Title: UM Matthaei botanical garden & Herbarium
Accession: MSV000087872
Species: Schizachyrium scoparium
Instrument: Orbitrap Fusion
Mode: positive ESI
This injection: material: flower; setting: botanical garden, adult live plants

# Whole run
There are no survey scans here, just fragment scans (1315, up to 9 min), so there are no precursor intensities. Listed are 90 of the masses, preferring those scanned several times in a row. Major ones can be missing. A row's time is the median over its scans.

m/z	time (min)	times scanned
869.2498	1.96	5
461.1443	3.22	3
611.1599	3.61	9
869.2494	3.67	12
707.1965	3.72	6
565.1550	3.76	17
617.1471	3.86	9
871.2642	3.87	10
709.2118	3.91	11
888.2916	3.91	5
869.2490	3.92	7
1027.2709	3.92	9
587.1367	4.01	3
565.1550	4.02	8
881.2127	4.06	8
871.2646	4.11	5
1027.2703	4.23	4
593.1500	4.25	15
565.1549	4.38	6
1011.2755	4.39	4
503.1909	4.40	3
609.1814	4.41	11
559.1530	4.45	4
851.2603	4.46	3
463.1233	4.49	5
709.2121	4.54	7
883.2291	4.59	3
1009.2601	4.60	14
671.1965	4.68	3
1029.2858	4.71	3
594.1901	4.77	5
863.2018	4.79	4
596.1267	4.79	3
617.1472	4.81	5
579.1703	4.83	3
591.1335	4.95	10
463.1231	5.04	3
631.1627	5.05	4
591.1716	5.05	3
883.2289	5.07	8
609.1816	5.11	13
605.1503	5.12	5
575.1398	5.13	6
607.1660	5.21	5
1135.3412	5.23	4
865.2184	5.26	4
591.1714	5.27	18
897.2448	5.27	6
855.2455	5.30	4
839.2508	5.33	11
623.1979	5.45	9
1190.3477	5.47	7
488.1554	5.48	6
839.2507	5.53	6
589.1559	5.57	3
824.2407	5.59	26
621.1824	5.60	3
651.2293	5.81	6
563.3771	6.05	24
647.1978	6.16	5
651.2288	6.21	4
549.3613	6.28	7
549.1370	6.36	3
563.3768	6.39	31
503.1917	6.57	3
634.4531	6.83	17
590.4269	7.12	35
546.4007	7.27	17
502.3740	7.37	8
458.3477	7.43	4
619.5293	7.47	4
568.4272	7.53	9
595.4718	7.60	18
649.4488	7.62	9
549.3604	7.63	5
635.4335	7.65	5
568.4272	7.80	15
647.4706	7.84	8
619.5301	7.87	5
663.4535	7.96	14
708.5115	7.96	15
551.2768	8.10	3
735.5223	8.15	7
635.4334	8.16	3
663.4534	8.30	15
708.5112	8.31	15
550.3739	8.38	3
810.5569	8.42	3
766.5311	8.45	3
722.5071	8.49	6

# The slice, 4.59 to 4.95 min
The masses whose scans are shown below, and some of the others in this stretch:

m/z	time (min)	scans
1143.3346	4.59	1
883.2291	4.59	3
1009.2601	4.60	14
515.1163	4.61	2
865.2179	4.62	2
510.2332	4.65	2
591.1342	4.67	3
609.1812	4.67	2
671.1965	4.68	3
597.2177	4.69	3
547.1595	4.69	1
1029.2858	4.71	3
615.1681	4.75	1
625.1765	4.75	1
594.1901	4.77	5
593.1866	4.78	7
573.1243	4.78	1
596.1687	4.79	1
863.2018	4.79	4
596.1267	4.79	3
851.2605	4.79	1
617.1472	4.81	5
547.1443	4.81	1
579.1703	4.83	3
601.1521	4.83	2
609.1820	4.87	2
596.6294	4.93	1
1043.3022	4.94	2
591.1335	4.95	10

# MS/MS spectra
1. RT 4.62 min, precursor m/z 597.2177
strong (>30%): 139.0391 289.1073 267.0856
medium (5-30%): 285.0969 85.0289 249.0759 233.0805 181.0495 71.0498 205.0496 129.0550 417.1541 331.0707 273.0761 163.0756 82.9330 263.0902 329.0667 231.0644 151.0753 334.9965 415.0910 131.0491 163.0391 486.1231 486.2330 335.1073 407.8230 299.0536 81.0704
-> Likely formula C28H36O14 ([M+H]+, ion C28H37O14+).
Peaks:
  m/z 417.1541 C22H25O8+
  m/z 329.0667 C17H13O7+
  m/z 289.1073 C16H17O5+
  m/z 285.0969 C13H17O7+
  m/z 273.0761 C15H13O5+
  m/z 267.0856 C13H15O6+
  m/z 249.0759 C13H13O5+
  m/z 233.0805 C13H13O4+
  m/z 231.0644 C13H11O4+
  m/z 205.0496 C11H9O4+
  m/z 181.0495 C9H9O4+
  m/z 163.0756 C10H11O2+
  m/z 163.0391 C9H7O3+
  m/z 151.0753 C9H11O2+
  m/z 139.0391 C7H7O3+
  m/z 131.0491 C9H7O+
  m/z 129.0550 C6H9O3+
  m/z 85.0289 C4H5O2+
  m/z 81.0704 C6H9+
  m/z 71.0498 C4H7O+
Candidates for C28H36O14 [M+H]+, with the chance of each:
  COc1ccc(C2CCc3c(O)cc(OC4OC(COC5OC(C)C(O)C(O)C5O)C(O)C(O)C4O)cc3O2)cc1O (44%)
  COc1cc(C2CCc3c(O)cc(OC4OC(COC5OC(C)C(O)C(O)C5O)C(O)C(O)C4O)cc3O2)ccc1O (in silico) (4%)
  COc1ccc(C2CCc3c(cc(O)cc3OC3OC(COC4OC(C)C(O)C(O)C4O)C(O)C(O)C3O)O2)cc1O (in silico) (3%)
  something else (49%)

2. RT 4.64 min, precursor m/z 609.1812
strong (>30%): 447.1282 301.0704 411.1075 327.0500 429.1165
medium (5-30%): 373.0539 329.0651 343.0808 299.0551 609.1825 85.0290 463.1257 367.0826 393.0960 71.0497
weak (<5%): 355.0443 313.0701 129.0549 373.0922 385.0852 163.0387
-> Likely formula C28H32O15 ([M+H]+, ion C28H33O15+).
Peaks:
  m/z 609.1825 C28H33O15+ precursor
  m/z 463.1257 C22H23O11+
  m/z 447.1282 C22H23O10+
  m/z 429.1165 C22H21O9+
  m/z 411.1075 C22H19O8+
  m/z 373.0539 C18H13O9+
  m/z 367.0826 C20H15O7+
  m/z 343.0808 C18H15O7+
  m/z 329.0651 C17H13O7+
  m/z 327.0500 C17H11O7+
  m/z 301.0704 C16H13O6+
  m/z 299.0551 C16H11O6+
  m/z 85.0290 C4H5O2+
  m/z 71.0497 C4H7O+

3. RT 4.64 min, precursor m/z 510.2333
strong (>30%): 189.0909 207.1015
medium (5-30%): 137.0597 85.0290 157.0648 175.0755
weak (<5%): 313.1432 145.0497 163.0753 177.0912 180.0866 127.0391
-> Likely formula C25H32O10 ([M+NH4]+, ion C25H36NO10+).
Peaks:
  m/z 313.1432 C19H21O4+
  m/z 207.1015 C12H15O3+
  m/z 189.0909 C12H13O2+
  m/z 175.0755 C11H11O2+
  m/z 157.0648 C11H9O+
  m/z 137.0597 C8H9O2+
  m/z 85.0290 C4H5O2+
Candidates for C25H32O10 [M+NH4]+, with the chance of each:
  COc1cc(C2c3cc(O)ccc3CC(CO)C2COC2OC(CO)C(O)C(O)C2O)ccc1O (6%)
  Schizandriside, COc1cc(C2c3cc(O)c(OC)cc3CC(CO)C2COC2OCC(O)C(O)C2O)ccc1O (4%)
  something else (90%)

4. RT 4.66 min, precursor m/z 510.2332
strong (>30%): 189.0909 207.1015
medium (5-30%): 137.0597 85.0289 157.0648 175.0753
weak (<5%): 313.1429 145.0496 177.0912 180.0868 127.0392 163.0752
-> Likely formula C25H32O10 ([M+NH4]+, ion C25H36NO10+).
Peaks:
  m/z 313.1429 C19H21O4+
  m/z 207.1015 C12H15O3+
  m/z 189.0909 C12H13O2+
  m/z 175.0753 C11H11O2+
  m/z 157.0648 C11H9O+
  m/z 145.0496 C6H9O4+
  m/z 137.0597 C8H9O2+
  m/z 85.0289 C4H5O2+
Candidates for C25H32O10 [M+NH4]+, with the chance of each:
  COc1cc(C2c3cc(O)ccc3CC(CO)C2COC2OC(CO)C(O)C(O)C2O)ccc1O (6%)
  Schizandriside, COc1cc(C2c3cc(O)c(OC)cc3CC(CO)C2COC2OCC(O)C(O)C2O)ccc1O (4%)
  something else (90%)

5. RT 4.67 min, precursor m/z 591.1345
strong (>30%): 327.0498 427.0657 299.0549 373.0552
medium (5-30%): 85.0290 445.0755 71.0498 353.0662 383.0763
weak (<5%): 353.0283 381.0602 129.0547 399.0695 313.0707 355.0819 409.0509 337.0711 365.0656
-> Likely formula C27H26O15 ([M+H]+, ion C27H27O15+).
Peaks:
  m/z 445.0755 C21H17O11+
  m/z 427.0657 C21H15O10+
  m/z 383.0763 C20H15O8+
  m/z 373.0552 C18H13O9+
  m/z 353.0662 C19H13O7+
  m/z 327.0498 C17H11O7+
  m/z 299.0549 C16H11O6+
  m/z 85.0290 C4H5O2+
  m/z 71.0498 C4H7O+

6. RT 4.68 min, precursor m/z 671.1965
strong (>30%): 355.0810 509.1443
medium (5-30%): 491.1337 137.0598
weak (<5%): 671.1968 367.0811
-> Ion formula C33H35O15+; adduct and structure open.
Peaks:
  m/z 671.1968 C33H35O15+ precursor
  m/z 509.1443 C27H25O10+
  m/z 491.1337 C27H23O9+
  m/z 355.0810 C19H15O7+
  m/z 137.0598 C8H9O2+

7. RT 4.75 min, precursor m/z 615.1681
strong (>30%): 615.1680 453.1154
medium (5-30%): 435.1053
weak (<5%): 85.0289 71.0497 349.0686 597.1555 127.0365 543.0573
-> Likely formula C28H32O14 ([M+Na]+, ion C28H32NaO14+).
Peaks:
  m/z 615.1680 C28H32NaO14+ precursor
  m/z 597.1555 C28H30NaO13+ (loss of H2O)
  m/z 453.1154 C22H22NaO9+
  m/z 435.1053 C22H20NaO8+
  m/z 349.0686 C18H14NaO6+
  m/z 85.0289 C4H5O2+
  m/z 71.0497 C4H7O+

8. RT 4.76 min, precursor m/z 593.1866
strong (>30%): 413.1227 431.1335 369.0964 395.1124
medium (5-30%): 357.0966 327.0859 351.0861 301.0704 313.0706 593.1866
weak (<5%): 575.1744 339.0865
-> Appears at about the same time as scan 7, and together they fit one molecule, C28H32O14, as [M+Na]+ there and [M+H]+ here. The ion is then C28H33O14+.
Peaks:
  m/z 593.1866 C28H33O14+ precursor
  m/z 431.1335 C22H23O9+
  m/z 413.1227 C22H21O8+
  m/z 395.1124 C22H19O7+
  m/z 369.0964 C20H17O7+
  m/z 357.0966 C19H17O7+
  m/z 351.0861 C20H15O6+
  m/z 327.0859 C18H15O6+
  m/z 313.0706 C17H13O6+
  m/z 301.0704 C16H13O6+
Candidates for C28H32O14 [M+H]+, with the chance of each:
  COc1cc(-c2cc(=O)c3c(O)c(C4CC(O)C(O)C(C)O4)c(OC4OC(CO)C(O)C(O)C4O)cc3o2)ccc1O (18%)
  Torosaflavone B 3'-O-glucopyranoside, COc1ccc(-c2cc(=O)c3c(O)c(C4CC(O)C(O)C(C)O4)c(O)cc3o2)cc1OC1OC(CO)C(O)C(O)C1O (5%)
  something else (77%)

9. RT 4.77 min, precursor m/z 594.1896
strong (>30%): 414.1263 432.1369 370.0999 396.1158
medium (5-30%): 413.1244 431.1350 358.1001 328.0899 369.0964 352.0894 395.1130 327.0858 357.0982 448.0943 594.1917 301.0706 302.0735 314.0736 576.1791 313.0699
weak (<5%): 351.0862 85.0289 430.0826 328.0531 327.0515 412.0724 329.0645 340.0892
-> Ion formula probably C28H33O14+. What was isolated is the M+1 isotope of that ion.

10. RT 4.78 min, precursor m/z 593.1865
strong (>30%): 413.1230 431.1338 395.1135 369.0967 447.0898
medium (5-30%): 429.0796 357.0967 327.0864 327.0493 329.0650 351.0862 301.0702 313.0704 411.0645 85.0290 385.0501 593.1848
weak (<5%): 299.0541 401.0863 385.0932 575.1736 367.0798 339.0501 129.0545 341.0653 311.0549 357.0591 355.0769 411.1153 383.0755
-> Comes out with scan 7, and the two masses fit one molecule, C28H32O14, as [M+Na]+ there and [M+H]+ here. That would make the ion C28H33O14+.
Peaks:
  m/z 593.1848 C28H33O14+ precursor
  m/z 431.1338 C22H23O9+
  m/z 413.1230 C22H21O8+
  m/z 395.1135 C22H19O7+
  m/z 369.0967 C20H17O7+
  m/z 357.0967 C19H17O7+
  m/z 351.0862 C20H15O6+
  m/z 329.0650 C17H13O7+
  m/z 327.0864 C18H15O6+
  m/z 327.0493 C17H11O7+
  m/z 313.0704 C17H13O6+
  m/z 301.0702 C16H13O6+
  m/z 299.0541 C16H11O6+
  m/z 85.0290 C4H5O2+
Candidates for C28H32O14 [M+H]+, with the chance of each:
  COc1cc(-c2cc(=O)c3c(O)c(C4CC(O)C(O)C(C)O4)c(OC4OC(CO)C(O)C(O)C4O)cc3o2)ccc1O (18%)
  Torosaflavone B 3'-O-glucopyranoside, COc1ccc(-c2cc(=O)c3c(O)c(C4CC(O)C(O)C(C)O4)c(O)cc3o2)cc1OC1OC(CO)C(O)C(O)C1O (5%)
  something else (77%)

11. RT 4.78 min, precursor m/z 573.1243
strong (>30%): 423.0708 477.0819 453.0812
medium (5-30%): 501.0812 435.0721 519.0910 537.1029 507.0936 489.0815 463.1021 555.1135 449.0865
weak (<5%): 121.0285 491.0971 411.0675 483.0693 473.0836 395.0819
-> Ion formula C27H25O14+; adduct and structure open.
Peaks:
  m/z 555.1135 C27H23O13+ (loss of H2O)
  m/z 537.1029 C27H21O12+ (loss of 2 H2O)
  m/z 519.0910 C27H19O11+ (loss of 3 H2O)
  m/z 507.0936 C26H19O11+
  m/z 501.0812 C27H17O10+
  m/z 491.0971 C26H19O10+
  m/z 489.0815 C26H17O10+
  m/z 483.0693 C27H15O9+
  m/z 477.0819 C25H17O10+
  m/z 463.1021 C25H19O9+
  m/z 453.0812 C23H17O10+
  m/z 449.0865 C24H17O9+
  m/z 435.0721 C23H15O9+
  m/z 423.0708 C22H15O9+
  m/z 121.0285 C7H5O2+

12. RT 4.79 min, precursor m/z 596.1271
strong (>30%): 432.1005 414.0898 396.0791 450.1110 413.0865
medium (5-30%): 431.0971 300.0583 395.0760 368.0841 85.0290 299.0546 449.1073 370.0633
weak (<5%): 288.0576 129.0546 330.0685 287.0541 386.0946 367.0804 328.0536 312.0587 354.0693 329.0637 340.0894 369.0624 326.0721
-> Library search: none. Tentative formulas, best first: C25H26NO16+, score 0.14. By mass alone: 85.0290 C4H5O2+.

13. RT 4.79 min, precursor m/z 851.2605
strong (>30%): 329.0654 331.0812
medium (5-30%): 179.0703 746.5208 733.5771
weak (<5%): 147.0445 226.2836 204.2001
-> Likely formula C39H46O21 ([M+H]+, ion C39H47O21+). Likely class: Flavonoids.
Peaks:
  m/z 331.0812 C17H15O7+
  m/z 329.0654 C17H13O7+
  m/z 179.0703 C10H11O3+
  m/z 147.0445 C9H7O2+

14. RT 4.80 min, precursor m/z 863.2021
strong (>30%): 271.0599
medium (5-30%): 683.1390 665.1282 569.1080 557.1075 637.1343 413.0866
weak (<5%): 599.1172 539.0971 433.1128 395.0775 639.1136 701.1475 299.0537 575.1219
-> Ion formula probably C42H39O20+.
Peaks:
  m/z 683.1390 C36H27O14+
  m/z 665.1282 C36H25O13+
  m/z 637.1343 C35H25O12+
  m/z 599.1172 C32H23O12+
  m/z 569.1080 C31H21O11+
  m/z 557.1075 C30H21O11+
  m/z 413.0866 C21H17O9+
  m/z 271.0599 C15H11O5+

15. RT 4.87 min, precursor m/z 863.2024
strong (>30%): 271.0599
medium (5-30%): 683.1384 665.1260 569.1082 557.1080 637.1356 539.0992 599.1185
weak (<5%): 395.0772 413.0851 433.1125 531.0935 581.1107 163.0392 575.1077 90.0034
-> Ion formula probably C42H39O20+.
Peaks:
  m/z 683.1384 C36H27O14+
  m/z 637.1356 C35H25O12+
  m/z 599.1185 C32H23O12+
  m/z 569.1082 C31H21O11+
  m/z 557.1080 C30H21O11+
  m/z 539.0992 C30H19O10+
  m/z 531.0935 C28H19O11+
  m/z 433.1125 C21H21O10+
  m/z 413.0851 C21H17O9+
  m/z 395.0772 C21H15O8+
  m/z 271.0599 C15H11O5+

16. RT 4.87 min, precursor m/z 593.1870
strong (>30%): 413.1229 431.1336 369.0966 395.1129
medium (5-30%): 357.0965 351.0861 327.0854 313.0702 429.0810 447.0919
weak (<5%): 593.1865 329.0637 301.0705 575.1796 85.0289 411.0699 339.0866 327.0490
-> Comes out with scan 7, and together they fit one molecule, C28H32O14, as [M+Na]+ there and [M+H]+ here. The ion is then C28H33O14+.
Peaks:
  m/z 593.1865 C28H33O14+ precursor
  m/z 447.0919 C21H19O11+
  m/z 431.1336 C22H23O9+
  m/z 429.0810 C21H17O10+
  m/z 413.1229 C22H21O8+
  m/z 395.1129 C22H19O7+
  m/z 369.0966 C20H17O7+
  m/z 357.0965 C19H17O7+
  m/z 351.0861 C20H15O6+
  m/z 327.0854 C18H15O6+
  m/z 313.0702 C17H13O6+
  m/z 301.0705 C16H13O6+
Candidates for C28H32O14 [M+H]+, with the chance of each:
  COc1cc(-c2cc(=O)c3c(O)c(C4CC(O)C(O)C(C)O4)c(OC4OC(CO)C(O)C(O)C4O)cc3o2)ccc1O (18%)
  Torosaflavone B 3'-O-glucopyranoside, COc1ccc(-c2cc(=O)c3c(O)c(C4CC(O)C(O)C(C)O4)c(O)cc3o2)cc1OC1OC(CO)C(O)C(O)C1O (5%)
  something else (77%)

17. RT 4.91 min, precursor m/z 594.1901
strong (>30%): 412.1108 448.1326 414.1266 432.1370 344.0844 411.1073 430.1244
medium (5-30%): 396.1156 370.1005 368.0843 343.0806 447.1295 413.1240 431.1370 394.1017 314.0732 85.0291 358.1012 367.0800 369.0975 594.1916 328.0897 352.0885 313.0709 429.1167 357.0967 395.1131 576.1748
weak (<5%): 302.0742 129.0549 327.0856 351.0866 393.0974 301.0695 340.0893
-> Ion formula probably C28H33O14+. What was isolated is the M+1 isotope of that ion.

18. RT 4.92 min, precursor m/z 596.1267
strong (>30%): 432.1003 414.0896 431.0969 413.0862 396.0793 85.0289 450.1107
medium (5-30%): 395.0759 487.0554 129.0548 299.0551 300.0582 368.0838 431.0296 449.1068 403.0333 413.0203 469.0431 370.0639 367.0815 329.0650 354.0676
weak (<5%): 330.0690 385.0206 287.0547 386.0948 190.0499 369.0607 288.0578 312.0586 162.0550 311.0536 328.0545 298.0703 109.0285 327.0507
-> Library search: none. Tentative formulas, best first: C22H30NO16S+, score 0.17. By mass alone: 129.0548 C6H9O3+, 85.0289 C4H5O2+.

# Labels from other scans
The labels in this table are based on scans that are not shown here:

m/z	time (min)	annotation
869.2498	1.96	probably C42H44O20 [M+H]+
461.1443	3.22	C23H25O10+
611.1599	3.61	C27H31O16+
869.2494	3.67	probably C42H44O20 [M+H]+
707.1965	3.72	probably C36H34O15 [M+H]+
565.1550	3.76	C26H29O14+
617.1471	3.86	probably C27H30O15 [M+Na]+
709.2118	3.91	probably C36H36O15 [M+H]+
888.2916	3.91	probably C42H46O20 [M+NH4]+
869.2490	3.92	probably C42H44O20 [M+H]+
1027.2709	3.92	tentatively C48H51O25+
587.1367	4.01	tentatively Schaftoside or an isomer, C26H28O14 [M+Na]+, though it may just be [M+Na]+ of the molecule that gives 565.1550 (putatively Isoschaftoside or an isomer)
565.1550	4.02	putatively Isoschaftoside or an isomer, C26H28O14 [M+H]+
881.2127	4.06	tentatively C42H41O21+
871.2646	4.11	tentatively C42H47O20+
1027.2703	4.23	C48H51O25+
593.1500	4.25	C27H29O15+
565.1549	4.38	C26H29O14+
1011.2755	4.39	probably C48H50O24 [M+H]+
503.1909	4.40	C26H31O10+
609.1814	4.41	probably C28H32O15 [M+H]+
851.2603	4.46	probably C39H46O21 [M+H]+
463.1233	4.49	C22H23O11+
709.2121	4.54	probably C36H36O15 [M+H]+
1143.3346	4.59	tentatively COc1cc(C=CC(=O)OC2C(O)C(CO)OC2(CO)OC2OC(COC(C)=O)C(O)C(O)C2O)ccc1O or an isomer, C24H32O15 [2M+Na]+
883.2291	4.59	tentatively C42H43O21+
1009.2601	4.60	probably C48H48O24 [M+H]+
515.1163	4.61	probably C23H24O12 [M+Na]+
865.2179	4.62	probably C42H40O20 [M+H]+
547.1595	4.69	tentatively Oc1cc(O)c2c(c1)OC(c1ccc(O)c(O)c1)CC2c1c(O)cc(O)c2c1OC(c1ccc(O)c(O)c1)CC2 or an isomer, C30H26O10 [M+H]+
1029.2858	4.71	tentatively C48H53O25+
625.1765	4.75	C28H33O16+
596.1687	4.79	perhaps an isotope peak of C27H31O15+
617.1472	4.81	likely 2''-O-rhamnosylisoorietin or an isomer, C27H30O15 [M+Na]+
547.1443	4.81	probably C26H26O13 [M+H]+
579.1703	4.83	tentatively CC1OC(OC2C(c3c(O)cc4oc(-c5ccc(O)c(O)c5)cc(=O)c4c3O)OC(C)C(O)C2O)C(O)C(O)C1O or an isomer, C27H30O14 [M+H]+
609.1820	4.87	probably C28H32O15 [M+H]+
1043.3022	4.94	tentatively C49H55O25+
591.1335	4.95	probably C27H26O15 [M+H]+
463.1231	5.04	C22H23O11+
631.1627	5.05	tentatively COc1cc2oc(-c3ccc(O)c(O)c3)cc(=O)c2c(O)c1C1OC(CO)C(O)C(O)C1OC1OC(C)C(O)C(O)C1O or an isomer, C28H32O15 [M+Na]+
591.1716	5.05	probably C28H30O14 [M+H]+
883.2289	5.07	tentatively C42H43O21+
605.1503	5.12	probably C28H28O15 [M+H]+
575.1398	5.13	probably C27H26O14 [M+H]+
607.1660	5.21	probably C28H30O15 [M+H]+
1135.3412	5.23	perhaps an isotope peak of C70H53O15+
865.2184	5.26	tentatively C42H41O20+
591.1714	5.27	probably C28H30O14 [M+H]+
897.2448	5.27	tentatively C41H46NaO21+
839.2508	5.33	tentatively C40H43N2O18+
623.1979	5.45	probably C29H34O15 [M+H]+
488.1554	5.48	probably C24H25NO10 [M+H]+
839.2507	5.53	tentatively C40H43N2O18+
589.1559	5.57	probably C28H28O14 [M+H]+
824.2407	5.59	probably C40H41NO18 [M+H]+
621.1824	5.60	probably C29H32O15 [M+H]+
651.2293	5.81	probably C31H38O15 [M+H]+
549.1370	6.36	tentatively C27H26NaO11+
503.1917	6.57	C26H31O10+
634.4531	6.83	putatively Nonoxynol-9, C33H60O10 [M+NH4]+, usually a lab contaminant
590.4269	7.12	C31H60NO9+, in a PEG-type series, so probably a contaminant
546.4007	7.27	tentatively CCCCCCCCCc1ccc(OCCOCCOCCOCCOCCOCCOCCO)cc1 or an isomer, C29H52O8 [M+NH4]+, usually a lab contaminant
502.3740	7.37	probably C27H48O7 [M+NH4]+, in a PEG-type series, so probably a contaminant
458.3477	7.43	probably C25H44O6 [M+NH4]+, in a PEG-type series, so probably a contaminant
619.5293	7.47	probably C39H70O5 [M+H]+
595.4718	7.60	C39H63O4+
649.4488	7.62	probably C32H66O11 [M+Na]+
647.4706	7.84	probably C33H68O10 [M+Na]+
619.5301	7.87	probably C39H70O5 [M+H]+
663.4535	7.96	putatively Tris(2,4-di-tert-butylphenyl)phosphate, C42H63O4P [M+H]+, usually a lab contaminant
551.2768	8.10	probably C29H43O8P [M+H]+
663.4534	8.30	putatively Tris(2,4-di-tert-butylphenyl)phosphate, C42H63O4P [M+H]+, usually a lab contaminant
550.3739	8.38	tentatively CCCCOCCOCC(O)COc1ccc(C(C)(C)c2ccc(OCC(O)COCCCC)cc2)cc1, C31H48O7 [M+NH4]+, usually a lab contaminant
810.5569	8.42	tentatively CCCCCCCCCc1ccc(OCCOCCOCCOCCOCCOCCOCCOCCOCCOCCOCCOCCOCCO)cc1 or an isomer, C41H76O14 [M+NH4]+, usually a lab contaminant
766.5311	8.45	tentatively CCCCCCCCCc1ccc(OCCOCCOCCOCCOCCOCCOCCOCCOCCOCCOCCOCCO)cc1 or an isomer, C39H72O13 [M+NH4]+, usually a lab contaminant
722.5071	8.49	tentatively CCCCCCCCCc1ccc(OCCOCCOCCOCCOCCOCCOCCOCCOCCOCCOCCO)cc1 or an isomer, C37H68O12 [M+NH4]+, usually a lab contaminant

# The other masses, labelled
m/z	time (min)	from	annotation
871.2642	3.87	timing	probably [M+H]+ of the molecule that gives 888.2916 (C42H46O20)
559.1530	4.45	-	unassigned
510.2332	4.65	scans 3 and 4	probably C25H32O10 [M+NH4]+
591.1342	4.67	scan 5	probably C27H26O15 [M+H]+
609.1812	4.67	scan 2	probably C28H32O15 [M+H]+
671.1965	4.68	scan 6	C33H35O15+
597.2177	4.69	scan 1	probably C28H36O14 [M+H]+
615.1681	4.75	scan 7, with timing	probably [M+Na]+ of the molecule that gives 593.1866 (C28H32O14)
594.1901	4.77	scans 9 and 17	perhaps an isotope peak of C28H33O14+
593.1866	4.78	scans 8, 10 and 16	probably C28H32O14 [M+H]+
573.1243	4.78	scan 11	C27H25O14+
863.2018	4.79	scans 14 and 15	tentatively C42H39O20+
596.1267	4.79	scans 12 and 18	unassigned
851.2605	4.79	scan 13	probably C39H46O21 [M+H]+
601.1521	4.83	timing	probably [M+Na]+ of the molecule that gives 579.1703 (C27H30O14)
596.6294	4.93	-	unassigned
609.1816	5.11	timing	probably [M+H]+ of the molecule that gives 631.1627 (C28H32O15)
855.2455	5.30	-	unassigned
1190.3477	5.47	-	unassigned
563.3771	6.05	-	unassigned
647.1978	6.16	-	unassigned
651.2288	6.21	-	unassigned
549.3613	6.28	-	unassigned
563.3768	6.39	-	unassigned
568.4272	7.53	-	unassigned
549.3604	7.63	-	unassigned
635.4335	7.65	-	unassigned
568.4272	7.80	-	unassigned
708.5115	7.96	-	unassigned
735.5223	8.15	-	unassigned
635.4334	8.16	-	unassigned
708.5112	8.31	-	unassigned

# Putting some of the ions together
- At 3.91 min, 2 masses probably come from one molecule, C42H46O20: 888.2916 [M+NH4]+ and 871.2642 [M+H]+.
- At 4.78 min, 2 masses probably come from one molecule, C28H32O14: 593.1866 [M+H]+ and 615.1681 [M+Na]+.
- At 4.83 min, 2 masses probably come from one molecule, tentatively CC1OC(OC2C(c3c(O)cc4oc(-c5ccc(O)c(O)c5)cc(=O)c4c3O)OC(C)C(O)C2O)C(O)C(O)C1O or an isomer (C27H30O14): 579.1703 [M+H]+ and 601.1521 [M+Na]+.
- At 5.05 min, 2 masses probably come from one molecule, tentatively COc1cc2oc(-c3ccc(O)c(O)c3)cc(=O)c2c(O)c1C1OC(CO)C(O)C(O)C1OC1OC(C)C(O)C(O)C1O or an isomer (C28H32O15): 631.1627 [M+Na]+ and 609.1816 [M+H]+.